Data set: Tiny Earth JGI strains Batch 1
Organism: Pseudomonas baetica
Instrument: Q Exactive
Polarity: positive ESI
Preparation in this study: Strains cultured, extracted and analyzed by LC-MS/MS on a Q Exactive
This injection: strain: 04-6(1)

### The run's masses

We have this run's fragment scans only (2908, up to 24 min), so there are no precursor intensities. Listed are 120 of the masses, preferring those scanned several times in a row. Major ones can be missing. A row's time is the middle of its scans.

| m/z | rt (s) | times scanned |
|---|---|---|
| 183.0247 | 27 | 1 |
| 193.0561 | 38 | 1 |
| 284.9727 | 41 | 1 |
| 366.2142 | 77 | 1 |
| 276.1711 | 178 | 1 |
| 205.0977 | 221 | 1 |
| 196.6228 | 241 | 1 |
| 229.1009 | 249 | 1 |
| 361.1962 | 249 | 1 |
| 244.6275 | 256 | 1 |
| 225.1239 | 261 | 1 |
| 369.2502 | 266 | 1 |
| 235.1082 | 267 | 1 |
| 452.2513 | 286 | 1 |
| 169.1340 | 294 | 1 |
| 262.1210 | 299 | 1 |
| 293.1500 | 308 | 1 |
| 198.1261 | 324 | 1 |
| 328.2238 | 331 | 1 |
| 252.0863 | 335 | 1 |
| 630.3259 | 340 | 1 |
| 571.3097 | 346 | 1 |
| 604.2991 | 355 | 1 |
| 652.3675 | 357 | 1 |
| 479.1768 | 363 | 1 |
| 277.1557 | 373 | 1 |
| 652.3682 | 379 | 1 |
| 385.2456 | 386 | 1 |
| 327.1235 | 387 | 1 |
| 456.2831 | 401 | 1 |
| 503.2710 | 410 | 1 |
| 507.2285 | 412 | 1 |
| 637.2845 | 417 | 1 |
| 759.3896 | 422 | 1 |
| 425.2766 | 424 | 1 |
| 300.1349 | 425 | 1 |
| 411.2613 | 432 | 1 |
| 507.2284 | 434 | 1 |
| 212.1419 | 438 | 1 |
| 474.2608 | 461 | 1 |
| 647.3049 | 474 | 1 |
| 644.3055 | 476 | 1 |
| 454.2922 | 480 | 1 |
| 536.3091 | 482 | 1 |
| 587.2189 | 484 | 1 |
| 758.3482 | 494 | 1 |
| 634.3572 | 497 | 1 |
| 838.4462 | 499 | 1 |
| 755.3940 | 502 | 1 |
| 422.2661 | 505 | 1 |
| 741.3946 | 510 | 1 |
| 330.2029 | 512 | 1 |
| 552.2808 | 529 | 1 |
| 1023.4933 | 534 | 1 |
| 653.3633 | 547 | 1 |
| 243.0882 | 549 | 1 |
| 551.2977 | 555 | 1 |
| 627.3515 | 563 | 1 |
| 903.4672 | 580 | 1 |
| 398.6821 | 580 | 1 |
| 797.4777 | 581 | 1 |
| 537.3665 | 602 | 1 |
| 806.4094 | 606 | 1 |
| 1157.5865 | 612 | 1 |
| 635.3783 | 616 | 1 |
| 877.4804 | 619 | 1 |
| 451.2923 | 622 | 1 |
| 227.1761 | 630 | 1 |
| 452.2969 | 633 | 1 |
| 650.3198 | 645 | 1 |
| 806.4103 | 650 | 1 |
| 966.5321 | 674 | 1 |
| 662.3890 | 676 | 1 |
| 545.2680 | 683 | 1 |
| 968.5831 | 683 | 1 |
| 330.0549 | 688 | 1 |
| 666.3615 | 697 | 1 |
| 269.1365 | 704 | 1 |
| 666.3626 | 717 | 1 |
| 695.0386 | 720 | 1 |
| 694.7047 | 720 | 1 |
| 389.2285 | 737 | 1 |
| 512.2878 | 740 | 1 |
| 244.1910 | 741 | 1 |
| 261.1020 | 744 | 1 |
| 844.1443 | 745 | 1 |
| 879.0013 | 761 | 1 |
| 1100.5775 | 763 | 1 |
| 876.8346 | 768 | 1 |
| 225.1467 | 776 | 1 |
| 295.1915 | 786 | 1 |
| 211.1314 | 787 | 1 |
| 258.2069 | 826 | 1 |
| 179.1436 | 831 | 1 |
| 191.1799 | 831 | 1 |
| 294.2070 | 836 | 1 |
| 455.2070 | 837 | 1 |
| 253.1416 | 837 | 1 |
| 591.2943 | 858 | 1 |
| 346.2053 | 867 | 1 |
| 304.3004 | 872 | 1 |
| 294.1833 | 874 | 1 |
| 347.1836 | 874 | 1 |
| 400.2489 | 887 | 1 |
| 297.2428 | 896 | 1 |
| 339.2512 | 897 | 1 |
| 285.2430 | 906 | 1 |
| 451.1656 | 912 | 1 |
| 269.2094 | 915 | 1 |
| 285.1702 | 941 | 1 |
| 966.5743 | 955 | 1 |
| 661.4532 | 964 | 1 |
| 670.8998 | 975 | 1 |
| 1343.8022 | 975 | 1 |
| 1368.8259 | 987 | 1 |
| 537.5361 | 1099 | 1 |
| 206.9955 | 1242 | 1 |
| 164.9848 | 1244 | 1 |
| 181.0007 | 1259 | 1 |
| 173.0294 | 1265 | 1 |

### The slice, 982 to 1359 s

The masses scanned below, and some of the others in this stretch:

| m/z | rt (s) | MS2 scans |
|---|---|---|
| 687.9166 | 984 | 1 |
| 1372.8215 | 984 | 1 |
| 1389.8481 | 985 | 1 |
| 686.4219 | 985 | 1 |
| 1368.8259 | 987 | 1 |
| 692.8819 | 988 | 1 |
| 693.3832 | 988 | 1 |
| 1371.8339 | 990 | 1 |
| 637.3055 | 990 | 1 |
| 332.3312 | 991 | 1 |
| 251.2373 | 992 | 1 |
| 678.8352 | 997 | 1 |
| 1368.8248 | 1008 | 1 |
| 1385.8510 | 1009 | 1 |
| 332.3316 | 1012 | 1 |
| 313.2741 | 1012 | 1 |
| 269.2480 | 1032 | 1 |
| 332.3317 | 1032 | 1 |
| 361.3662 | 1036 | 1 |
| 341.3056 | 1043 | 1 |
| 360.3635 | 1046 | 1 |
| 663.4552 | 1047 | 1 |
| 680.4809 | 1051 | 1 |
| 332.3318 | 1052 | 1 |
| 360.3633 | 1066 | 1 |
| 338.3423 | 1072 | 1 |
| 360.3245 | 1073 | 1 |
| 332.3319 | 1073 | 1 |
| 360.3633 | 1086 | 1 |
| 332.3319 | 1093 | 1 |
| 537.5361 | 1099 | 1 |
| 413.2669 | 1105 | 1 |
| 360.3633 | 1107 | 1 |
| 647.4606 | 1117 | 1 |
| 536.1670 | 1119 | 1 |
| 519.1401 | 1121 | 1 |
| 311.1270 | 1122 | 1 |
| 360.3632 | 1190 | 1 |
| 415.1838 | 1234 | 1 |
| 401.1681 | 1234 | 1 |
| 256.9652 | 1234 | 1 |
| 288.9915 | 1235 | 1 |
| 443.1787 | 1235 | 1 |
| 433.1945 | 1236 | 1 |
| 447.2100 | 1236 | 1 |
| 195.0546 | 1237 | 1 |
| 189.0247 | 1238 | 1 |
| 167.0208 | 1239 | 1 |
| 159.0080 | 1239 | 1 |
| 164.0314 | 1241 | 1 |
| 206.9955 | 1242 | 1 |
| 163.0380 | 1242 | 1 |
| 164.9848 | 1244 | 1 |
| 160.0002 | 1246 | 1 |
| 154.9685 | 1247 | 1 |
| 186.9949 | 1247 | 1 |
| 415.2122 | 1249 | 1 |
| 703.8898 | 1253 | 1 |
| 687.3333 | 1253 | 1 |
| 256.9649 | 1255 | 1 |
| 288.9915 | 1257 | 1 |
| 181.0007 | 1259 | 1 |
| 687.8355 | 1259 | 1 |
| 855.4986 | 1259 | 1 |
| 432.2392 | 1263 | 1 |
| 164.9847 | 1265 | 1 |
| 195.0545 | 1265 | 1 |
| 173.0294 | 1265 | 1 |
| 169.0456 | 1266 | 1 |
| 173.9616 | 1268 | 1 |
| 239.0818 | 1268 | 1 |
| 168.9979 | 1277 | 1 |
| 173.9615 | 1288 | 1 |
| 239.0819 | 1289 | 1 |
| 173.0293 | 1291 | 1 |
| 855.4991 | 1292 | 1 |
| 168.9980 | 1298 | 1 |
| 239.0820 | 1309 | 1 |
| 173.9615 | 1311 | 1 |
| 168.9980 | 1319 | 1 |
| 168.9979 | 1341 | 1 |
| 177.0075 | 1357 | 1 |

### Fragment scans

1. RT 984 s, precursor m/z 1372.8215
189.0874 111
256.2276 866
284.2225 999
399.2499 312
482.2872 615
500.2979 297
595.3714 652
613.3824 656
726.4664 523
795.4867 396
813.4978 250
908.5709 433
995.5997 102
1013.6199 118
Likely formula C64H113N11O21 ([M+H]+, ion C64H114N11O21+). Confidence 0.75.
Peaks: 189.0874 C7H13N2O4+; 256.2276 C15H30NO2+; 284.2225 C16H30NO3+; 399.2499 C20H35N2O6+

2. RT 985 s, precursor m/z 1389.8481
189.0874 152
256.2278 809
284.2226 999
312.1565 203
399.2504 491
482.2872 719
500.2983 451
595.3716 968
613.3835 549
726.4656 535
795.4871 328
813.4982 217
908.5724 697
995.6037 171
Appears at about the same time as scan 1, and together they fit one molecule, C64H113N11O21, as [M+H]+ there and [M+NH4]+ here. That would make the ion C64H117N12O21+.
Peaks: 189.0874 C7H13N2O4+; 256.2278 C15H30NO2+; 284.2226 C16H30NO3+; 312.1565 C14H22N3O5+; 399.2504 C20H35N2O6+

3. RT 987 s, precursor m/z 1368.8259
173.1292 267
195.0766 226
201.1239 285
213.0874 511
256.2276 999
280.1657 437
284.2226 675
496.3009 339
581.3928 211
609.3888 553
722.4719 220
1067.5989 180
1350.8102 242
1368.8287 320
Low-mass fragments fit 173.1292 C8H17N2O2+. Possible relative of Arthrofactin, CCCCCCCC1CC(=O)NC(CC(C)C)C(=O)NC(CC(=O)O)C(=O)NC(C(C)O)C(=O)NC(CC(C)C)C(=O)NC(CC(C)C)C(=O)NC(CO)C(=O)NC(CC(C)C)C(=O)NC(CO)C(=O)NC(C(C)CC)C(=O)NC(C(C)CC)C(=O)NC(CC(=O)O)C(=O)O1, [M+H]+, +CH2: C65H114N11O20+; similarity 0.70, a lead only.

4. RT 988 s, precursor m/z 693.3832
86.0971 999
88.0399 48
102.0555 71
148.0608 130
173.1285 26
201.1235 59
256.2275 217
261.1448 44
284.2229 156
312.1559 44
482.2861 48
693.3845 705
Low-mass fragments fit 148.0608 C5H10NO4+, 102.0555 C4H8NO2+, 86.0971 C5H12N+.

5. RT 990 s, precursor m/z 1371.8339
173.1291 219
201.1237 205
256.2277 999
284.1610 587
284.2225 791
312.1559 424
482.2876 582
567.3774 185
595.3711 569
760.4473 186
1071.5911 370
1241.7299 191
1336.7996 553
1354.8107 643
Tentatively Arthrofactin, CCCCCCCC1CC(=O)NC(CC(C)C)C(=O)NC(CC(=O)O)C(=O)NC(C(C)O)C(=O)NC(CC(C)C)C(=O)NC(CC(C)C)C(=O)NC(CO)C(=O)NC(CC(C)C)C(=O)NC(CO)C(=O)NC(C(C)CC)C(=O)NC(C(C)CC)C(=O)NC(CC(=O)O)C(=O)O1 or a related isomer (C64H111N11O20, [M+NH4]+). Confidence 0.67.
Peaks: 173.1291 C8H17N2O2+; 201.1237 C9H17N2O3+; 256.2277 C15H30NO2+; 284.1610 C13H22N3O4+; 284.2225 C16H30NO3+; 312.1559 C14H22N3O5+; 1336.7996 C64H110N11O19+ loss of H2O + NH3; 1354.8107 C64H112N11O20+ loss of NH3
Chance of each structure for C64H111N11O20 [M+NH4]+: Arthrofactin, CCCCCCCC1CC(=O)NC(CC(C)C)C(=O)NC(CC(=O)O)C(=O)NC(C(C)O)C(=O)NC(CC(C)C)C(=O)NC(CC(C)C)C(=O)NC(CO)C(=O)NC(CC(C)C)C(=O)NC(CO)C(=O)NC(C(C)CC)C(=O)NC(C(C)CC)C(=O)NC(CC(=O)O)C(=O)O1 0.41; other 0.59

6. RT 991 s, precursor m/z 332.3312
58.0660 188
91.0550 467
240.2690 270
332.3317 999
Benzyl-dimethyl-tetradecylammonium, CCCCCCCCCCCCCC[N+](C)(C)Cc1ccccc1 or a close isomer (C23H42N, [M]+). Confidence 0.96. Likely class: Benzene and substituted derivatives.
Peaks: 58.0660 C3H8N+; 91.0550 C7H7+; 240.2690 C16H34N+ loss of C7H8; 332.3317 precursor

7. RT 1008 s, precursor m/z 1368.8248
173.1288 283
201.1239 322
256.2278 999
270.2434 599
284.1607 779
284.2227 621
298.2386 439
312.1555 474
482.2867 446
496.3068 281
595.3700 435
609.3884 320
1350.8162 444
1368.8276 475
Precursor loses H2O to 1350.8162. Low-mass fragments fit 173.1288 C8H17N2O2+.

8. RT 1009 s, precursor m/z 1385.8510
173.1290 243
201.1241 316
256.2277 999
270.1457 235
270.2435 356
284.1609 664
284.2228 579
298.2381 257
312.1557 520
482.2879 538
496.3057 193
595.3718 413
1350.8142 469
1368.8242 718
Precursor loses NH3 to 1368.8242, H2O + NH3 to 1350.8142. Low-mass fragments fit 173.1290 C8H17N2O2+.

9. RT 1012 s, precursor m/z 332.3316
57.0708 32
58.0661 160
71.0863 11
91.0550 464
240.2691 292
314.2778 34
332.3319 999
Benzyl-dimethyl-tetradecylammonium, CCCCCCCCCCCCCC[N+](C)(C)Cc1ccccc1 or a close isomer (C23H42N, [M]+). Confidence 0.95.
Peaks: 57.0708 C4H9+; 58.0661 C3H8N+; 91.0550 C7H7+; 240.2691 C16H34N+ loss of C7H8; 332.3319 precursor

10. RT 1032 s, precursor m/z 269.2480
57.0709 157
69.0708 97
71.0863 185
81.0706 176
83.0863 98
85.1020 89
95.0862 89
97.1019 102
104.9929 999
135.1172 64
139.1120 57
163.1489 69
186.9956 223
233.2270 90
Ion formula probably C17H33O2+. The call may need more than this one scan. Much of the strong signal is not assigned to this ion.

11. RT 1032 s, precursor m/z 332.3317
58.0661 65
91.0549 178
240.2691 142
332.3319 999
Benzyl-dimethyl-tetradecylammonium, CCCCCCCCCCCCCC[N+](C)(C)Cc1ccccc1 or a close isomer (C23H42N, [M]+). Confidence 0.97.
Peaks: 58.0661 C3H8N+; 91.0549 C7H7+; 240.2691 C16H34N+ loss of C7H8; 332.3319 precursor

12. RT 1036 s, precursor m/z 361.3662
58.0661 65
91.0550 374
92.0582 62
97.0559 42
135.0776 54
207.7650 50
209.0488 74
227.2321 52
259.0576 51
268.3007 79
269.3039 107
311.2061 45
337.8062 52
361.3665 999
Composition C25H46N+; not identified further. The selected precursor is its M+1 isotope peak.

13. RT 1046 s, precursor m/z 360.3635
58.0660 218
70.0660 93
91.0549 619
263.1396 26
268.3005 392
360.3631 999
Cetalkonium, CCCCCCCCCCCCCCCC[N+](C)(C)Cc1ccccc1 or a close isomer (C25H46N, [M]+). Confidence 0.96. Likely class: Benzene and substituted derivatives.
Peaks: 58.0660 C3H8N+; 70.0660 C4H8N+; 91.0549 C7H7+; 268.3005 C18H38N+ loss of C7H8; 360.3631 precursor

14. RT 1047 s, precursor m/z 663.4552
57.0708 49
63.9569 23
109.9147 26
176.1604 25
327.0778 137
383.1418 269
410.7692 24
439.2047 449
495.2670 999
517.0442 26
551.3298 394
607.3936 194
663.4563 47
[M+H]+, C42H63O4P, C(C)(C)(C)c1ccc(OP(=O)(Oc2ccc(C(C)(C)C)cc2C(C)(C)C)Oc2ccc(C(C)(C)C)cc2C(C)(C)C)c(C(C)(C)C)c1, Tris(2,4-di-tert-butylphenyl)phosphate [level 2] Isomers are not excluded.
Peaks: 383.1418 C22H24O4P+; 439.2047 C26H32O4P+; 495.2670 C30H40O4P+; 551.3298 C34H48O4P+; 607.3936 C38H56O4P+ loss of C4H8; 663.4563 precursor

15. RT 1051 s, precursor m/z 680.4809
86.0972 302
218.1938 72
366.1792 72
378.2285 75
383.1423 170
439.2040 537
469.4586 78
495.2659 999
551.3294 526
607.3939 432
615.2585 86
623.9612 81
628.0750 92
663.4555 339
Comes out with scan 14, and the two masses fit one molecule, C42H63O4P, as [M+H]+ there and [M+NH4]+ here. That would make the ion C42H67NO4P+.
Peaks: 383.1423 C22H24O4P+; 439.2040 C26H32O4P+; 551.3294 C34H48O4P+; 607.3939 C38H56O4P+ loss of C4H11N; 663.4555 C42H64O4P+ loss of NH3

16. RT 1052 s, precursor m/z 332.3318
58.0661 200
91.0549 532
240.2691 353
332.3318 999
Benzyl-dimethyl-tetradecylammonium, CCCCCCCCCCCCCC[N+](C)(C)Cc1ccccc1 or a close isomer (C23H42N, [M]+). Confidence 0.96.
Peaks: 58.0661 C3H8N+; 91.0549 C7H7+; 240.2691 C16H34N+ loss of C7H8; 332.3318 precursor

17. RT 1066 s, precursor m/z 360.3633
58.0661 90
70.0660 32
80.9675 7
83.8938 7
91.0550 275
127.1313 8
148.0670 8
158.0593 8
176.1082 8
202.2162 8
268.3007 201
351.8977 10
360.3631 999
Cetalkonium, CCCCCCCCCCCCCCCC[N+](C)(C)Cc1ccccc1 or a close isomer (C25H46N, [M]+). Confidence 0.96. Likely class: Benzene and substituted derivatives.
Peaks: 58.0661 C3H8N+; 70.0660 C4H8N+; 91.0550 C7H7+; 268.3007 C18H38N+ loss of C7H8; 360.3631 precursor

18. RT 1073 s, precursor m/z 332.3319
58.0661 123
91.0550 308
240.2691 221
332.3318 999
Benzyl-dimethyl-tetradecylammonium, CCCCCCCCCCCCCC[N+](C)(C)Cc1ccccc1 or a close isomer (C23H42N, [M]+). Confidence 0.97.
Peaks: 58.0661 C3H8N+; 91.0550 C7H7+; 240.2691 C16H34N+ loss of C7H8; 332.3318 precursor

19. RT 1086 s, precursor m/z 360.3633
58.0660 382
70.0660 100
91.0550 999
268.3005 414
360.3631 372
Cetalkonium, CCCCCCCCCCCCCCCC[N+](C)(C)Cc1ccccc1 or a close isomer (C25H46N, [M]+). Confidence 0.97.
Peaks: 58.0660 C3H8N+; 70.0660 C4H8N+; 91.0550 C7H7+; 268.3005 C18H38N+ loss of C7H8; 360.3631 precursor

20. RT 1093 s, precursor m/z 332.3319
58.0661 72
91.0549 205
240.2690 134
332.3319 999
Benzyl-dimethyl-tetradecylammonium, CCCCCCCCCCCCCC[N+](C)(C)Cc1ccccc1 or a close isomer (C23H42N, [M]+). Confidence 0.97.
Peaks: 58.0661 C3H8N+; 91.0549 C7H7+; 240.2690 C16H34N+ loss of C7H8; 332.3319 precursor

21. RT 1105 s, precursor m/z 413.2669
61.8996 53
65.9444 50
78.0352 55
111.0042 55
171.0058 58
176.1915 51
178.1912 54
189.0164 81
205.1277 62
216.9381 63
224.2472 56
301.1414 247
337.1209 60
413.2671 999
Tentatively Diisooctyl phthalate, CC(C)CCCCCOC(=O)c1ccccc1C(=O)OCCCCCC(C)C or a related isomer (C24H38O4, [M+Na]+).

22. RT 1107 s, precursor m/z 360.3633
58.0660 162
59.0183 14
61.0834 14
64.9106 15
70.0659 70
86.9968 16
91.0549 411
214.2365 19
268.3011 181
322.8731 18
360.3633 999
Cetalkonium, CCCCCCCCCCCCCCCC[N+](C)(C)Cc1ccccc1 or a close isomer (C25H46N, [M]+). Confidence 0.96.
Peaks: 58.0660 C3H8N+; 70.0659 C4H8N+; 91.0549 C7H7+; 268.3011 C18H38N+ loss of C7H8; 360.3633 precursor

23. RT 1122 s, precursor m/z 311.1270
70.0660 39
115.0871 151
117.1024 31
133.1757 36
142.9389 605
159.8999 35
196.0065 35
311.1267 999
Low-mass fragments fit 117.1024 C5H13N2O+, 115.0871 C5H11N2O+.

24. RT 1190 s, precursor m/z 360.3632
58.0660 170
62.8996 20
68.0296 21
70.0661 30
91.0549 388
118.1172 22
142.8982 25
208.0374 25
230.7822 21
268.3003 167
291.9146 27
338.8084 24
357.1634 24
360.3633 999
[M]+ of C25H46N; probably Cetalkonium, CCCCCCCCCCCCCCCC[N+](C)(C)Cc1ccccc1 or a near isomer. Confidence 0.84. Likely class: Benzene and substituted derivatives. This scan alone may not settle the call.
Peaks: 58.0660 C3H8N+; 70.0661 C4H8N+; 91.0549 C7H7+; 268.3003 C18H38N+ loss of C7H8; 360.3633 precursor

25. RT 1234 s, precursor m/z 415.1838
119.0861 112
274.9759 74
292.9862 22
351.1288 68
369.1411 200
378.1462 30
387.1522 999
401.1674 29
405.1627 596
Precursor loses C2H4 to 387.1522, C2H6O to 369.1411. Low-mass fragments fit 119.0861 C9H11+.

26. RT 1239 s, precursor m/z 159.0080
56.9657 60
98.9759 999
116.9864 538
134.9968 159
Reads as inorganic or metal-containing ion. Confidence 0.80.

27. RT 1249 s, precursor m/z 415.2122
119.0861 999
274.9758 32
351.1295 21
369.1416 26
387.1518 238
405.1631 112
Ion formula probably C24H31O6+. Confidence 0.79.
Peaks: 119.0861 C9H11+

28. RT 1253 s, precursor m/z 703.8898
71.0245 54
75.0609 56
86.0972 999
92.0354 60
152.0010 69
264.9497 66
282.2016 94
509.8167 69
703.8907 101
Low-mass fragments fit 86.0972 C5H12N+, 71.0245 C2H3N2O+.

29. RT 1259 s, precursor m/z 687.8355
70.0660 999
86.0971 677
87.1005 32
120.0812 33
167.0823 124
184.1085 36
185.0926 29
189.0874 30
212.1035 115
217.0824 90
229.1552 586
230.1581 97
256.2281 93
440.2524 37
Low-mass fragments fit 167.0823 C8H11N2O2+, 86.0971 C5H12N+.

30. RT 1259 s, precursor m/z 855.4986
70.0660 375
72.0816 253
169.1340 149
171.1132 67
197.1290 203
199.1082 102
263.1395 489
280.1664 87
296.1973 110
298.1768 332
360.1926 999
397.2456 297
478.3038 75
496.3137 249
Tentatively CC(C)C(NC(=O)C(NC(=O)C1CCCN1C(=O)C(N)C(C)O)C(C)C)C(=O)NC(C(=O)N1CCCC1C(=O)N1CCCC1C(=O)NC(Cc1ccccc1)C(=O)O)C(C)C or a related isomer (C43H66N8O10, [M+H]+). Confidence 0.51. Likely class: Polypeptides.
Peaks: 70.0660 C4H8N+; 72.0816 C4H10N+; 169.1340 C9H17N2O+; 171.1132 C8H15N2O2+; 197.1290 C10H17N2O2+; 199.1082 C9H15N2O3+; 263.1395 C14H19N2O3+; 280.1664 C14H22N3O3+; 296.1973 C15H26N3O3+; 298.1768 C14H24N3O4+; 360.1926 C19H26N3O4+

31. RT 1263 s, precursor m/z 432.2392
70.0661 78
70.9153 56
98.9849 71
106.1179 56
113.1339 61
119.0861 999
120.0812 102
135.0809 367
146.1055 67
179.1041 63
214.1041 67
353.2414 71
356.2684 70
Ion formula probably C24H34NO6+. Confidence 0.85.
Peaks: 70.0661 C4H8N+; 119.0861 C9H11+; 120.0812 C8H10N+; 135.0809 C9H11O+

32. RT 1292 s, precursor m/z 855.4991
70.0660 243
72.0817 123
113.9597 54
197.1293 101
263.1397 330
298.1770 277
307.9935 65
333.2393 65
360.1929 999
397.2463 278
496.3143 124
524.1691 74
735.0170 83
Likely formula C43H66N8O10 ([M+H]+, ion C43H67N8O10+). Confidence 0.88.
Peaks: 70.0660 C4H8N+; 72.0817 C4H10N+; 197.1293 C10H17N2O2+; 263.1397 C14H19N2O3+; 298.1770 C14H24N3O4+; 333.2393 C16H33N2O5+; 360.1929 C19H26N3O4+; 524.1691 C26H26N3O9+
Chance of each structure for C43H66N8O10 [M+H]+: CC(C)C(NC(=O)C(NC(=O)C1CCCN1C(=O)C(N)C(C)O)C(C)C)C(=O)NC(C(=O)N1CCCC1C(=O)N1CCCC1C(=O)NC(Cc1ccccc1)C(=O)O)C(C)C 0.51; other 0.49

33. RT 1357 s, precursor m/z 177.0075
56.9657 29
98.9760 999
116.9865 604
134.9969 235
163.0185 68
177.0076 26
Likely calcium adduct ion: CaC4H9O5+. Confidence 0.91.

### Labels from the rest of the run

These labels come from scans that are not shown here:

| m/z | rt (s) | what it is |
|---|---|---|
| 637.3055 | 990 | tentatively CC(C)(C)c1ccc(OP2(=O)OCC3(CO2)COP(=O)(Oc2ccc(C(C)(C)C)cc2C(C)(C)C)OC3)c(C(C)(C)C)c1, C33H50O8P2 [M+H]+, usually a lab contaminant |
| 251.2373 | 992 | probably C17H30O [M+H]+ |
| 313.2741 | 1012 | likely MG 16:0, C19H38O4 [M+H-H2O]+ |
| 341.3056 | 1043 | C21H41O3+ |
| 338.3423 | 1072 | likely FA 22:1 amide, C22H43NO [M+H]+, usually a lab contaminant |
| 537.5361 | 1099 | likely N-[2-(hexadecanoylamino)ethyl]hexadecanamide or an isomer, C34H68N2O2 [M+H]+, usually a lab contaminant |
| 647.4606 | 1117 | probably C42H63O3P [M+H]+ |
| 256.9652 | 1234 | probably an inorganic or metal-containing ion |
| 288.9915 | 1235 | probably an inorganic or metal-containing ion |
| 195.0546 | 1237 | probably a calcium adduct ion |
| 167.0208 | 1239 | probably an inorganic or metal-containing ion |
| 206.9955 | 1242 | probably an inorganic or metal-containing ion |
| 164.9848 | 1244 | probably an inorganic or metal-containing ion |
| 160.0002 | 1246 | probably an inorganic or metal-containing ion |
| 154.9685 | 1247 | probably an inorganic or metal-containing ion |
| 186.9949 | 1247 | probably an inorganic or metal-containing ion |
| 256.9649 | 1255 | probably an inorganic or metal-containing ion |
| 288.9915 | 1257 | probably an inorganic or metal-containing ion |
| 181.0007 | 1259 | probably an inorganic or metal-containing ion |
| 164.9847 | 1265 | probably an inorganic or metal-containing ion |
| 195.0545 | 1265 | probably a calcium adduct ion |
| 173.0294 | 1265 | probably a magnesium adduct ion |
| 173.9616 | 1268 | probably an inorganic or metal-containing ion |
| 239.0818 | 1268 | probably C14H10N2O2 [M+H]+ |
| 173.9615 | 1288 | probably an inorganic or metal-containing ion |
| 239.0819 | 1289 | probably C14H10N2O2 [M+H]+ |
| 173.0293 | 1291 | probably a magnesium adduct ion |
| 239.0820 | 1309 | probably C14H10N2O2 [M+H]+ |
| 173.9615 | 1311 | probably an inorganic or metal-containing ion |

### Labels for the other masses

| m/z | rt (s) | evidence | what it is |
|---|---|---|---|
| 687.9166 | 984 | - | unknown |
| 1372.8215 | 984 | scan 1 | probably C64H113N11O21 [M+H]+ |
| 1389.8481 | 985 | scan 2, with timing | probably [M+NH4]+ of the molecule that gives 1372.8215 (C64H113N11O21) |
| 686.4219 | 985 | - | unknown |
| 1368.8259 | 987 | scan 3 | unknown |
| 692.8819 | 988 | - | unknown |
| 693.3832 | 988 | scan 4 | unknown |
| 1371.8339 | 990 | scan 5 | tentatively Arthrofactin or an isomer, C64H111N11O20 [M+NH4]+ |
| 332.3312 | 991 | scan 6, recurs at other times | Benzyl-dimethyl-tetradecylammonium or an isomer, C23H42N [M]+, usually a lab contaminant (perhaps background, or a peak's tail) |
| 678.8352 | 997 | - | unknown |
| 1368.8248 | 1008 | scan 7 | unknown |
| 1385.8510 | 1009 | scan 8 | unknown |
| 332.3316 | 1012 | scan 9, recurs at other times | Benzyl-dimethyl-tetradecylammonium or an isomer, C23H42N [M]+, usually a lab contaminant (perhaps background, or a peak's tail) |
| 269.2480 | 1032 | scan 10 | tentatively C17H33O2+ (the spectrum may be mixed) |
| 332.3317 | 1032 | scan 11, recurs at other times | Benzyl-dimethyl-tetradecylammonium or an isomer, C23H42N [M]+, usually a lab contaminant (perhaps background, or a peak's tail) |
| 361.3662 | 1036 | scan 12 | perhaps an isotope peak of C25H46N+ |
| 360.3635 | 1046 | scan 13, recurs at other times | Cetalkonium or an isomer, C25H46N [M]+, usually a lab contaminant (perhaps background, or a peak's tail) |
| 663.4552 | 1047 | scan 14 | putatively Tris(2,4-di-tert-butylphenyl)phosphate, C42H63O4P [M+H]+, usually a lab contaminant |
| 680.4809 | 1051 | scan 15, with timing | probably [M+NH4]+ of the molecule that gives 663.4552 (putatively Tris(2,4-di-tert-butylphenyl)phosphate), usually a lab contaminant |
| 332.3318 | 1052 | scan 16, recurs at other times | Benzyl-dimethyl-tetradecylammonium or an isomer, C23H42N [M]+, usually a lab contaminant (perhaps background, or a peak's tail) |
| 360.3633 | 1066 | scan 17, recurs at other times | Cetalkonium or an isomer, C25H46N [M]+, usually a lab contaminant (perhaps background, or a peak's tail) |
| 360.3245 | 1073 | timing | probably [M+Na]+ of the molecule that gives 338.3423 (likely FA 22:1 amide), usually a lab contaminant |
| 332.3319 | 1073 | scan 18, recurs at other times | Benzyl-dimethyl-tetradecylammonium or an isomer, C23H42N [M]+, usually a lab contaminant (perhaps background, or a peak's tail) |
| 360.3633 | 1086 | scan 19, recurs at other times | Cetalkonium or an isomer, C25H46N [M]+, usually a lab contaminant (perhaps background, or a peak's tail) |
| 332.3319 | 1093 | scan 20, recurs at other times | Benzyl-dimethyl-tetradecylammonium or an isomer, C23H42N [M]+, usually a lab contaminant (perhaps background, or a peak's tail) |
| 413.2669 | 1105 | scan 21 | tentatively Diisooctyl phthalate or an isomer, C24H38O4 [M+Na]+, usually a lab contaminant |
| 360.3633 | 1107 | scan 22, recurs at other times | Cetalkonium or an isomer, C25H46N [M]+, usually a lab contaminant (perhaps background, or a peak's tail) |
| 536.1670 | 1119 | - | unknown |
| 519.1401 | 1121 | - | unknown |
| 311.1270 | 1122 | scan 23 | unknown |
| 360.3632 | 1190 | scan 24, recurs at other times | likely Cetalkonium or an isomer, C25H46N [M]+, usually a lab contaminant (perhaps background, or a peak's tail) |
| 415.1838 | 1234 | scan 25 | unknown |
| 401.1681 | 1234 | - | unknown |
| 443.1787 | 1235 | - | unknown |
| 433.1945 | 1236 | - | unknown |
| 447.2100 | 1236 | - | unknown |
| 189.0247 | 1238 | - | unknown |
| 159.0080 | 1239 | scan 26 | probably an inorganic or metal-containing ion |
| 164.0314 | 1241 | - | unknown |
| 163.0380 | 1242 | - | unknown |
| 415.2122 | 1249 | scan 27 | tentatively C24H31O6+ |
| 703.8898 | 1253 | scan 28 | unknown |
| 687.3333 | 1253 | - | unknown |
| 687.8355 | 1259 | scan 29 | unknown |
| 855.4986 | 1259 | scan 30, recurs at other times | tentatively CC(C)C(NC(=O)C(NC(=O)C1CCCN1C(=O)C(N)C(C)O)C(C)C)C(=O)NC(C(=O)N1CCCC1C(=O)N1CCCC1C(=O)NC(Cc1ccccc1)C(=O)O)C(C)C or an isomer, C43H66N8O10 [M+H]+ (perhaps background, or a peak's tail) |
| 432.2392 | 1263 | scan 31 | tentatively C24H34NO6+ |
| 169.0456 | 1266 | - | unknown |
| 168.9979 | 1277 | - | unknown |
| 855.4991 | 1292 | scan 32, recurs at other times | probably C43H66N8O10 [M+H]+ (perhaps background, or a peak's tail) |
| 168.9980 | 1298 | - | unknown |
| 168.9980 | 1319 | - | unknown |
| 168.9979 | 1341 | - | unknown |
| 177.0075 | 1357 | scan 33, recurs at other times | probably a calcium adduct ion (perhaps background, or a peak's tail) |

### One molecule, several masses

- At 984 s, 2 masses probably come from one molecule, C64H113N11O21: 1372.8215 [M+H]+ and 1389.8481 [M+NH4]+.
- At 1047 s, 2 masses probably come from one molecule, putatively Tris(2,4-di-tert-butylphenyl)phosphate (C42H63O4P), usually a lab contaminant: 663.4552 [M+H]+ and 680.4809 [M+NH4]+.
- At 1072 s, 2 masses probably come from one molecule, likely FA 22:1 amide (C22H43NO), usually a lab contaminant: 338.3423 [M+H]+ and 360.3245 [M+Na]+.